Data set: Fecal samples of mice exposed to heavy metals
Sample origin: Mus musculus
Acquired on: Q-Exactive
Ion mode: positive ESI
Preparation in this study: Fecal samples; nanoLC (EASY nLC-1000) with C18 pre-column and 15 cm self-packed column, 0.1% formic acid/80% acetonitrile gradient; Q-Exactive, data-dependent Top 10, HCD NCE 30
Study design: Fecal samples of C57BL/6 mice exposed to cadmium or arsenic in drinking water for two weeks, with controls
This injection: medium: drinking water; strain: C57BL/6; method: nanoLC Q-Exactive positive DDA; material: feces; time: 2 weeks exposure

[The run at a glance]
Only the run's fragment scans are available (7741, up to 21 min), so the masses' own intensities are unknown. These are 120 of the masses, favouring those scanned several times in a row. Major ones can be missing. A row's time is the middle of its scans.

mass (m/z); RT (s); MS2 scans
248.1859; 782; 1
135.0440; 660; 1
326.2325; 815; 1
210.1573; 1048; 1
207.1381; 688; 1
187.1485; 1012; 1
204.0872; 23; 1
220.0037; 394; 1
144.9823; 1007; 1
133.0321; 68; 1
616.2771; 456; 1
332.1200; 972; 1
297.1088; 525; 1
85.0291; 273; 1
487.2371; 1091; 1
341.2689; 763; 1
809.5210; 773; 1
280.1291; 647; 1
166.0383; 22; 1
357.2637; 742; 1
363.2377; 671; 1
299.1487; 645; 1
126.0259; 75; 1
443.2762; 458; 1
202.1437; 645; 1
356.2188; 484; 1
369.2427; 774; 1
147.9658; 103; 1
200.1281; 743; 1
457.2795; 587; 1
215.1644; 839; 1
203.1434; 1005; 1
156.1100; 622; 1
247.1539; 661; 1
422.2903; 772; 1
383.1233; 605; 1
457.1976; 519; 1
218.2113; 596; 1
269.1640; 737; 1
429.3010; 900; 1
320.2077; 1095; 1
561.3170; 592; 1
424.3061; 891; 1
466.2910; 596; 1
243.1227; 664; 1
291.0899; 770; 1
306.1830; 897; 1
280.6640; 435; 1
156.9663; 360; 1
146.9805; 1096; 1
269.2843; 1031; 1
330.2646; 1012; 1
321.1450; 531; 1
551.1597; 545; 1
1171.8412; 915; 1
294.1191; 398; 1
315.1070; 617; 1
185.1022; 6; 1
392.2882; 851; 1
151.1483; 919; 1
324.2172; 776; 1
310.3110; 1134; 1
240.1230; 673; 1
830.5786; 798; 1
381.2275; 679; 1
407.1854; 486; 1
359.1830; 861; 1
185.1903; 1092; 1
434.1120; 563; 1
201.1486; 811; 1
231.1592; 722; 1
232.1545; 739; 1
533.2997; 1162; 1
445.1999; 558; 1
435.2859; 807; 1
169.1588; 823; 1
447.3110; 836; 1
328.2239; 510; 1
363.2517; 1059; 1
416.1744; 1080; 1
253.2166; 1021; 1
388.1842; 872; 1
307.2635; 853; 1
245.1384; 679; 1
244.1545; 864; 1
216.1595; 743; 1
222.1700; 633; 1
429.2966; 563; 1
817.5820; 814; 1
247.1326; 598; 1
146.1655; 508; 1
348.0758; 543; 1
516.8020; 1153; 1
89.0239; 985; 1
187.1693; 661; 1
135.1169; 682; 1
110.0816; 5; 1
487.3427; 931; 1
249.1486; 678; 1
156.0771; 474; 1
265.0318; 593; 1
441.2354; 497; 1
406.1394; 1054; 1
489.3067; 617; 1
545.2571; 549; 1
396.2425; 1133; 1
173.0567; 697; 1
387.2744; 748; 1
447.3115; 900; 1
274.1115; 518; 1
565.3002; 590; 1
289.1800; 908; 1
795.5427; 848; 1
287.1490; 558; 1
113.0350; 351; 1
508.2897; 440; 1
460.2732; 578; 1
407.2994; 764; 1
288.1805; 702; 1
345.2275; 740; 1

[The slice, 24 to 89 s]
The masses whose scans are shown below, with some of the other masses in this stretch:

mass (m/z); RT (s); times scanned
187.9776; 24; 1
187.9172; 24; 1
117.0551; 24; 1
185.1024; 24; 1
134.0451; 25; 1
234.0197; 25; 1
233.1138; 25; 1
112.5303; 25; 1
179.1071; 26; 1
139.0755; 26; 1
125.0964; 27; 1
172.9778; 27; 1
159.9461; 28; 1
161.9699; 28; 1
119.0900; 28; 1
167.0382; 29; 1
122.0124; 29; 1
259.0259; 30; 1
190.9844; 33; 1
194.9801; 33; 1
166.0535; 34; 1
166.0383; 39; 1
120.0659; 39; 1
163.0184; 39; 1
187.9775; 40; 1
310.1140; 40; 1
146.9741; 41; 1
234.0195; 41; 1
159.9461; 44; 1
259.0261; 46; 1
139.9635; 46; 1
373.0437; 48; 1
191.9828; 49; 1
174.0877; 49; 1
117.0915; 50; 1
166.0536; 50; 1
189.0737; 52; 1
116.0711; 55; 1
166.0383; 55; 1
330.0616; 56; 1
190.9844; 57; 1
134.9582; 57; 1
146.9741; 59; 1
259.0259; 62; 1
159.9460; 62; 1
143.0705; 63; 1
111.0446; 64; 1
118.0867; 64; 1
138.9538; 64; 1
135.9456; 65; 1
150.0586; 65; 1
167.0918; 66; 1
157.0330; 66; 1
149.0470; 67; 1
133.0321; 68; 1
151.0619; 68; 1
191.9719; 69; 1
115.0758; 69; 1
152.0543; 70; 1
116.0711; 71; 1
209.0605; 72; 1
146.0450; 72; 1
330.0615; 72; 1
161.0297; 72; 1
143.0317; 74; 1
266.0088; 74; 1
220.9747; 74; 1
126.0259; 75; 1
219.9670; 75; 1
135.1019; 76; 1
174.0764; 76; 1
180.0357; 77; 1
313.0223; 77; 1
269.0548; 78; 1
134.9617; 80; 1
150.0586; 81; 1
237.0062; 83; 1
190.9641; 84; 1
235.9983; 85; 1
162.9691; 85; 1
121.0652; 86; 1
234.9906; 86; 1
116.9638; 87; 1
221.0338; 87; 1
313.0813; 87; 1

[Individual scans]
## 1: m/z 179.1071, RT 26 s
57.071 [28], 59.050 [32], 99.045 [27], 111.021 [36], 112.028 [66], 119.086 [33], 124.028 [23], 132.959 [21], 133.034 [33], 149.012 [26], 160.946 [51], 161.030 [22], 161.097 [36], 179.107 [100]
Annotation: C11H15O2+; most likely C11H14O2 as [M+H]+. No structure assigned.

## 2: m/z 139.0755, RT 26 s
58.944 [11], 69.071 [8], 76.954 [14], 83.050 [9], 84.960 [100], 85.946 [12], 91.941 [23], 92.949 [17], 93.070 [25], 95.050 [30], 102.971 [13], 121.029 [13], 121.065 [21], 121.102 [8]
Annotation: C8H11O2+; most likely C8H10O2 as [M+H]+. No structure assigned. Much of the strong signal is not assigned to this ion.

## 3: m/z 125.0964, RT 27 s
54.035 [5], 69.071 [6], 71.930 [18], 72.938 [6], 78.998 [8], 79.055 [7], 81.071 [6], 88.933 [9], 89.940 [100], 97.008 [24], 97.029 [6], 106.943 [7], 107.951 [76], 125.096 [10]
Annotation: Composition C8H13O+; not identified further. This ion alone may not settle the call. Much of the strong signal is not assigned to this ion.

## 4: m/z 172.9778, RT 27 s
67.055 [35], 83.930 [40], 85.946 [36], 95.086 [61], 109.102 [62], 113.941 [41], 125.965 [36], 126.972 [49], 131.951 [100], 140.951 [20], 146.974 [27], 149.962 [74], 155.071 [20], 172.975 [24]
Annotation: Mass differences fit CH4O to 140.951, CH2O2 to 126.972. No confident formula. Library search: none.

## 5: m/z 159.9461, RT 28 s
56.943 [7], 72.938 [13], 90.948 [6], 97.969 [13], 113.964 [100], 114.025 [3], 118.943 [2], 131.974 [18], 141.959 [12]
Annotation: Reads as inorganic or metal-containing ion.

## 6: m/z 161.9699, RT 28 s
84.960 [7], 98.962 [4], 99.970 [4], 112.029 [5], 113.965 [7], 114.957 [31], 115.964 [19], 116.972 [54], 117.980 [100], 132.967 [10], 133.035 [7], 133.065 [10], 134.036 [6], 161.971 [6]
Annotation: Reads as inorganic or metal-containing ion.

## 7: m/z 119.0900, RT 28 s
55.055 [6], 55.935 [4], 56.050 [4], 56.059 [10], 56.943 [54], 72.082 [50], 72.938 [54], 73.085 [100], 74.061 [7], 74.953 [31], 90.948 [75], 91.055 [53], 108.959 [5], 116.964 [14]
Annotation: Best ion formula, uncertain: C5H12NO2+. The selected precursor is its M+1 isotope peak.

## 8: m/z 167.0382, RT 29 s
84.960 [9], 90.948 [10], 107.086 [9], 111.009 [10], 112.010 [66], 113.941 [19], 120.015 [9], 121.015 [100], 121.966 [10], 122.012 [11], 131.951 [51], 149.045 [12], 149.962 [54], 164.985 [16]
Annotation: No confident formula. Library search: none.

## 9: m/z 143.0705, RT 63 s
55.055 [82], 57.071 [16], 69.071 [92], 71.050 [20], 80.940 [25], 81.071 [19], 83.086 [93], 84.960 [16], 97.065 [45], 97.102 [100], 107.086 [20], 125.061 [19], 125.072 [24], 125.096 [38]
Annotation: C7H11O3+; most likely C7H10O3 as [M+H]+. No structure assigned.
Peak assignments: m/z 55.055 C4H7+ (loss of C3H4O3) | m/z 57.071 C4H9+ (loss of C3H2O3) | m/z 69.071 C5H9+ (loss of C2H2O3) | m/z 71.050 C4H7O+ (loss of C3H4O2) | m/z 81.071 C6H9+ (loss of CH2O3) | m/z 97.065 C6H9O+ (loss of CH2O2) | m/z 125.061 C7H9O2+ (loss of H2O)

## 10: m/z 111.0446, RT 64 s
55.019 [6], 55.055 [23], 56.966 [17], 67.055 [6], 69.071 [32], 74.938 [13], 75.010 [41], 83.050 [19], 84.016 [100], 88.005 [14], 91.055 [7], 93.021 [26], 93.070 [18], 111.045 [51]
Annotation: Best ion formula, uncertain: C6H7O2+. A better scan would help confirm this. Much of the strong signal is not assigned to this ion.

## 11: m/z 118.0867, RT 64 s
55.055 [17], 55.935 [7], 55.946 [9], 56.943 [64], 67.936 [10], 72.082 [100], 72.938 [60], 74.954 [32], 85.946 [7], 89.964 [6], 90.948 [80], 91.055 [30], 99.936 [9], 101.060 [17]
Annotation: Composition C5H12NO2+; not identified further. Much of the strong signal is not assigned to this ion.

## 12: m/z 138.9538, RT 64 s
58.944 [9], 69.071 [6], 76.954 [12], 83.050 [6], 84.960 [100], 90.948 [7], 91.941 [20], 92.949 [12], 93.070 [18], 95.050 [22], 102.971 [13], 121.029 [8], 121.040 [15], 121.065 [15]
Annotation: Mass differences fit CH2O2 to 92.949. No confident formula. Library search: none.

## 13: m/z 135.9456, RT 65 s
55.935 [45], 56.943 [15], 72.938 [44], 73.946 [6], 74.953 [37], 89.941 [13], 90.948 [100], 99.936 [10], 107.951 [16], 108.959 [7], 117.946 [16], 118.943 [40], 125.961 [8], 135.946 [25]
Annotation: Reads as inorganic or metal-containing ion.

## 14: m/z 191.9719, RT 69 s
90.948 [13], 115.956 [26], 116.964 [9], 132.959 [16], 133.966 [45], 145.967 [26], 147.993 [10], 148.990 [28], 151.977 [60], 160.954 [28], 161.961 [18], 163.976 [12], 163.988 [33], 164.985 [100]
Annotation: Reads as inorganic or metal-containing ion.

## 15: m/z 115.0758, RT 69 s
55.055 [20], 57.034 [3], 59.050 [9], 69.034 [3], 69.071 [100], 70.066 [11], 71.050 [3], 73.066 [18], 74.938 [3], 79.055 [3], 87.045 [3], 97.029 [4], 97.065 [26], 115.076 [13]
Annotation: Mass differences fit H2O to 97.065, C2H2O to 73.066, CH2O2 to 69.071, C2H4O2 to 55.055. By mass alone: 97.065 C6H9O+, 73.066 C4H9O+, 70.066 C4H8N+, 69.071 C5H9+, 59.050 C3H7O+, 55.055 C4H7+. No confident formula. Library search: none.

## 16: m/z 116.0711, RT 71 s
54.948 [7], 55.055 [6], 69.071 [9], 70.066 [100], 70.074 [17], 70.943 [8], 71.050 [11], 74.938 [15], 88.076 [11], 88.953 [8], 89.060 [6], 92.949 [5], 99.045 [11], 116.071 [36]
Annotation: C5H10NO2+; most likely C5H9NO2 as [M+H]+. No structure assigned.
Peak assignments: m/z 55.055 C4H7+ (loss of CH3NO2) | m/z 70.066 C4H8N+ (loss of CH2O2) | m/z 71.050 C4H7O+ (loss of CH3NO) | m/z 88.076 C4H10NO+ (loss of CO) | m/z 89.060 C4H9O2+ (loss of HCN) | m/z 99.045 C5H7O2+ (loss of NH3) | m/z 116.071 C5H10NO2+ (precursor)

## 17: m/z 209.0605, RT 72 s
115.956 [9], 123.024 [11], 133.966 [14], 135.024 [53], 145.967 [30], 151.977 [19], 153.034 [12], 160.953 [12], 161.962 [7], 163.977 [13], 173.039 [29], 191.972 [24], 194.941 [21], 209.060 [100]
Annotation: Mass differences fit 2 H2O to 173.039. Ranked ion formulas (unconfirmed): C6H13N2O4S+ 0.28. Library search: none.

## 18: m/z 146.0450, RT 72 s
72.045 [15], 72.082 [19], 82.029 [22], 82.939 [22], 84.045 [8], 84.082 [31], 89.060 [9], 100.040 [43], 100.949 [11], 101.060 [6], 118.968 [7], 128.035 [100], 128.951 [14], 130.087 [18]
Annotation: C5H8NO4+; most likely C5H7NO4 as [M+H]+. No structure assigned.
Peak assignments: m/z 72.045 C3H6NO+ (loss of C2H2O3) | m/z 82.029 C4H4NO+ (loss of CH2O2 + H2O) | m/z 84.045 C4H6NO+ (loss of CH2O3) | m/z 100.040 C4H6NO2+ (loss of CH2O2) | m/z 128.035 C5H6NO3+ (loss of H2O)

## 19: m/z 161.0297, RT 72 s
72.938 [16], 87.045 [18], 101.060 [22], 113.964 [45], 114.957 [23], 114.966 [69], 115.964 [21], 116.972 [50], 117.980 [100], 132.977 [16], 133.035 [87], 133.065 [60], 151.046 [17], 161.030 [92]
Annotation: Mass differences fit CO to 133.035. No confident formula. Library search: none.

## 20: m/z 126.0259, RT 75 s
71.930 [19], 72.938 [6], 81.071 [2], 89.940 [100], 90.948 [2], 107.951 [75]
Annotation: Reads as inorganic or metal-containing ion.

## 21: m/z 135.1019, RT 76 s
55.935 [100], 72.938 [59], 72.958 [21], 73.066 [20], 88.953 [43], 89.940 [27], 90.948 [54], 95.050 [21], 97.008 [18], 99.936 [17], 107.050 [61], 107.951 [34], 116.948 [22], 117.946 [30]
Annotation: C6H15O3+; most likely C6H14O3 as [M+H]+. No structure assigned. Much of the strong signal is not assigned to this ion.

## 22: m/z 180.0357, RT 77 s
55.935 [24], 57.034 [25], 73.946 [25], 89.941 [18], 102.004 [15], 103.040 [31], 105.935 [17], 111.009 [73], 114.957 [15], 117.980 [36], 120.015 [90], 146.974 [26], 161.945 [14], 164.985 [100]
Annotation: Mass differences fit C2H4O2 to 120.015. No confident formula. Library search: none.

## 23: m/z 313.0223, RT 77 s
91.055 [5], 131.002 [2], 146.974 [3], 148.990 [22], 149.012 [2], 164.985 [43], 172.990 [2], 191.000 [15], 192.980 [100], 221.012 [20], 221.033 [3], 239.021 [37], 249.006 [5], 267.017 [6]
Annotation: Mass differences fit C2H2O3 to 239.021. Ranked ion formulas (unconfirmed): C12H10ClN2O6+ 0.28. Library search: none.

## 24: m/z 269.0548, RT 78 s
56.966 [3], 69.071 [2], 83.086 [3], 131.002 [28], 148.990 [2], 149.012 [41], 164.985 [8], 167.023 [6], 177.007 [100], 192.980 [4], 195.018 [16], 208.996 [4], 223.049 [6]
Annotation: Reads as metal adduct ion.

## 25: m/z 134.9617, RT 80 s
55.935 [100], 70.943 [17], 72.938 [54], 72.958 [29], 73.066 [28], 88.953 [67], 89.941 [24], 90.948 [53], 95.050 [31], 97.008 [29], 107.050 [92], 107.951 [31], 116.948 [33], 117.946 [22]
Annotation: Reads as iron adduct ion (FeCH5NO3+).

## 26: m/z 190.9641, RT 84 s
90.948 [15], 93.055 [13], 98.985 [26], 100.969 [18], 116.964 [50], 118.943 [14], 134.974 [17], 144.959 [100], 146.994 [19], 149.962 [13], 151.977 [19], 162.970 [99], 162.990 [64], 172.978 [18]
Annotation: Reads as inorganic or metal-containing ion.

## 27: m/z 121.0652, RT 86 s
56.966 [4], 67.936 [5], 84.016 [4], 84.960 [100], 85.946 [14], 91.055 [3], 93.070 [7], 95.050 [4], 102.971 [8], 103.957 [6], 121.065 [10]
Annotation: Composition C8H9O+; not identified further. May be an in-source fragment. Much of the strong signal is not assigned to this ion.

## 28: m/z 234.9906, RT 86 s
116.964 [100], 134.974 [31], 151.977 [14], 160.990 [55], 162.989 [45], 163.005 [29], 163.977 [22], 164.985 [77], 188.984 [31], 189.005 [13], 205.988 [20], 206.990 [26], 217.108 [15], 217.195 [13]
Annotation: Reads as iron adduct ion (FeC6H11O6+).

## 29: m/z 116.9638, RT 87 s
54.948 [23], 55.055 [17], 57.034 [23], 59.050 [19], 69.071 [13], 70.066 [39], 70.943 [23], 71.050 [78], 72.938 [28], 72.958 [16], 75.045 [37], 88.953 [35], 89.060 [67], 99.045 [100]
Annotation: No confident formula. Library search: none.

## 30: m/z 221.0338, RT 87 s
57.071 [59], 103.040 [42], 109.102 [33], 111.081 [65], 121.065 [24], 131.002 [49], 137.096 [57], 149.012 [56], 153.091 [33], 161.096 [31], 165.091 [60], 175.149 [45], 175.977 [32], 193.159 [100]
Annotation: Mass differences fit C2H7N to 175.977. By mass alone: 103.040 C4H7O3+, 57.071 C4H9+. No confident formula. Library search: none.

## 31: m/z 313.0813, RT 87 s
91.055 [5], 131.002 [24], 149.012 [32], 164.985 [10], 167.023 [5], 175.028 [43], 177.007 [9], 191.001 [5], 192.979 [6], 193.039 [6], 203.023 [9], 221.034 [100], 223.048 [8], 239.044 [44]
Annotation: Reads as metal adduct ion. A better scan would help confirm this.

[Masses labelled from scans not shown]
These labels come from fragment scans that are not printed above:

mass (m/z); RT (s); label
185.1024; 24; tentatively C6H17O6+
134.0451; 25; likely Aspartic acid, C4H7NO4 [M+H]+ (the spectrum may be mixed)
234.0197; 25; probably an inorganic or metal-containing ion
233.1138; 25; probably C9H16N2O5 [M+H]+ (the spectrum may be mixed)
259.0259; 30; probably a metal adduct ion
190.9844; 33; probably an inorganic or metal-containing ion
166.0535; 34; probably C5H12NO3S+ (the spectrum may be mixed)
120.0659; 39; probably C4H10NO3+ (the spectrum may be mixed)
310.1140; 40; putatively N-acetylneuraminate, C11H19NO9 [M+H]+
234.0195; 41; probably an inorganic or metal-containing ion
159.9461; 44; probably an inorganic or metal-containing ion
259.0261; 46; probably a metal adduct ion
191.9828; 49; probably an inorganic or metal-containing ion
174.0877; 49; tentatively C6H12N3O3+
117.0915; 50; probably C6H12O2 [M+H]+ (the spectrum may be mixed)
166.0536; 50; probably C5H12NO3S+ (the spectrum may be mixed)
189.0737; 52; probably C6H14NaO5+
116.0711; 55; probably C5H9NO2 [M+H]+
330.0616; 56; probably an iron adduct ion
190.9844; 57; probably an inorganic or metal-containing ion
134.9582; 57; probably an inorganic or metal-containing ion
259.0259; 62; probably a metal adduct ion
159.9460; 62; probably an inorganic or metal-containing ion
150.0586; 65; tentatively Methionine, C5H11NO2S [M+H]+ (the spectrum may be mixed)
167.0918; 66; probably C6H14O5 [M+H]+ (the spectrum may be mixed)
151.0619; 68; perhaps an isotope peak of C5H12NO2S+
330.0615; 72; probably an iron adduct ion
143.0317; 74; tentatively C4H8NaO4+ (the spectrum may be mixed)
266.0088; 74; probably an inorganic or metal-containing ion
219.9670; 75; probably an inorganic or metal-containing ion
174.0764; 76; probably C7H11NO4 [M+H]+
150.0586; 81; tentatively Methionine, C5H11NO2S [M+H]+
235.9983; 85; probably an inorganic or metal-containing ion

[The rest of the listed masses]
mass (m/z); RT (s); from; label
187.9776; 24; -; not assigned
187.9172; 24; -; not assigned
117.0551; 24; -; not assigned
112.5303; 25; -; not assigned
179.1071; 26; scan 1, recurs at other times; probably C11H14O2 [M+H]+ (perhaps background, or a peak's tail)
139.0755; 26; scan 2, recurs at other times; probably C8H10O2 [M+H]+ (the spectrum may be mixed) (perhaps background, or a peak's tail)
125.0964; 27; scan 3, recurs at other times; probably C8H13O+ (the spectrum may be mixed) (perhaps background, or a peak's tail)
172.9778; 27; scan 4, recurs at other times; not assigned (perhaps background, or a peak's tail)
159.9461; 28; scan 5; probably an inorganic or metal-containing ion
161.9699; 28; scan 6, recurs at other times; probably an inorganic or metal-containing ion (perhaps background, or a peak's tail)
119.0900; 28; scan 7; perhaps an isotope peak of C5H12NO2+
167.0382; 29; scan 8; not assigned
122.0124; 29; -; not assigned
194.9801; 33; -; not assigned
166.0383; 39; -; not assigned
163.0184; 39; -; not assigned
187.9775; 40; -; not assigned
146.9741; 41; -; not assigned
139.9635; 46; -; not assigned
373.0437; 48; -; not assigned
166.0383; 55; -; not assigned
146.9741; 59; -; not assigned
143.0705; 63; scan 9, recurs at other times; probably C7H10O3 [M+H]+ (perhaps background, or a peak's tail)
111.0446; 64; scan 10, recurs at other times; tentatively C6H7O2+ (the spectrum may be mixed) (perhaps background, or a peak's tail)
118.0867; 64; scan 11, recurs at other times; probably C5H12NO2+ (the spectrum may be mixed) (perhaps background, or a peak's tail)
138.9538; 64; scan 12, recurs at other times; not assigned (perhaps background, or a peak's tail)
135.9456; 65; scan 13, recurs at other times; probably an inorganic or metal-containing ion (perhaps background, or a peak's tail)
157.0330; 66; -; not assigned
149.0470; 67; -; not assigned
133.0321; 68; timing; probably [M+H-NH3]+ of the molecule that gives 150.0586 (tentatively Methionine)
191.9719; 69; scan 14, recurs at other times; probably an inorganic or metal-containing ion (perhaps background, or a peak's tail)
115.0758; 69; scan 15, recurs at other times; not assigned (perhaps background, or a peak's tail)
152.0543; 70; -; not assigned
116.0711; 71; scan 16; probably C5H9NO2 [M+H]+
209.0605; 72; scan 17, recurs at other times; not assigned (perhaps background, or a peak's tail)
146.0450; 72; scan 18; probably C5H7NO4 [M+H]+
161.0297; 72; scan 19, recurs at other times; not assigned (perhaps background, or a peak's tail)
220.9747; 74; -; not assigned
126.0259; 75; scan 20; probably an inorganic or metal-containing ion
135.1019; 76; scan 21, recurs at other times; probably C6H14O3 [M+H]+ (the spectrum may be mixed) (perhaps background, or a peak's tail)
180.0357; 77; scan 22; not assigned
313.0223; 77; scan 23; not assigned
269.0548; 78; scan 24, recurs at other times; probably a metal adduct ion (perhaps background, or a peak's tail)
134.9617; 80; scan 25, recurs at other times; probably an iron adduct ion (perhaps background, or a peak's tail)
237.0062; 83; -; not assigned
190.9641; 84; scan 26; probably an inorganic or metal-containing ion
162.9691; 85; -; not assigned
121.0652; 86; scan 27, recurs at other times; probably C8H9O+ (the spectrum may be mixed) (perhaps background, or a peak's tail)
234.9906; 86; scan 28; probably an iron adduct ion
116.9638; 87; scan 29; not assigned
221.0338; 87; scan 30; not assigned
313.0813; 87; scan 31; probably a metal adduct ion

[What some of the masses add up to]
- At 65 s, 2 masses probably come from one molecule, tentatively Methionine (C5H11NO2S): 150.0586 [M+H]+ and 133.0321 [M+H-NH3]+.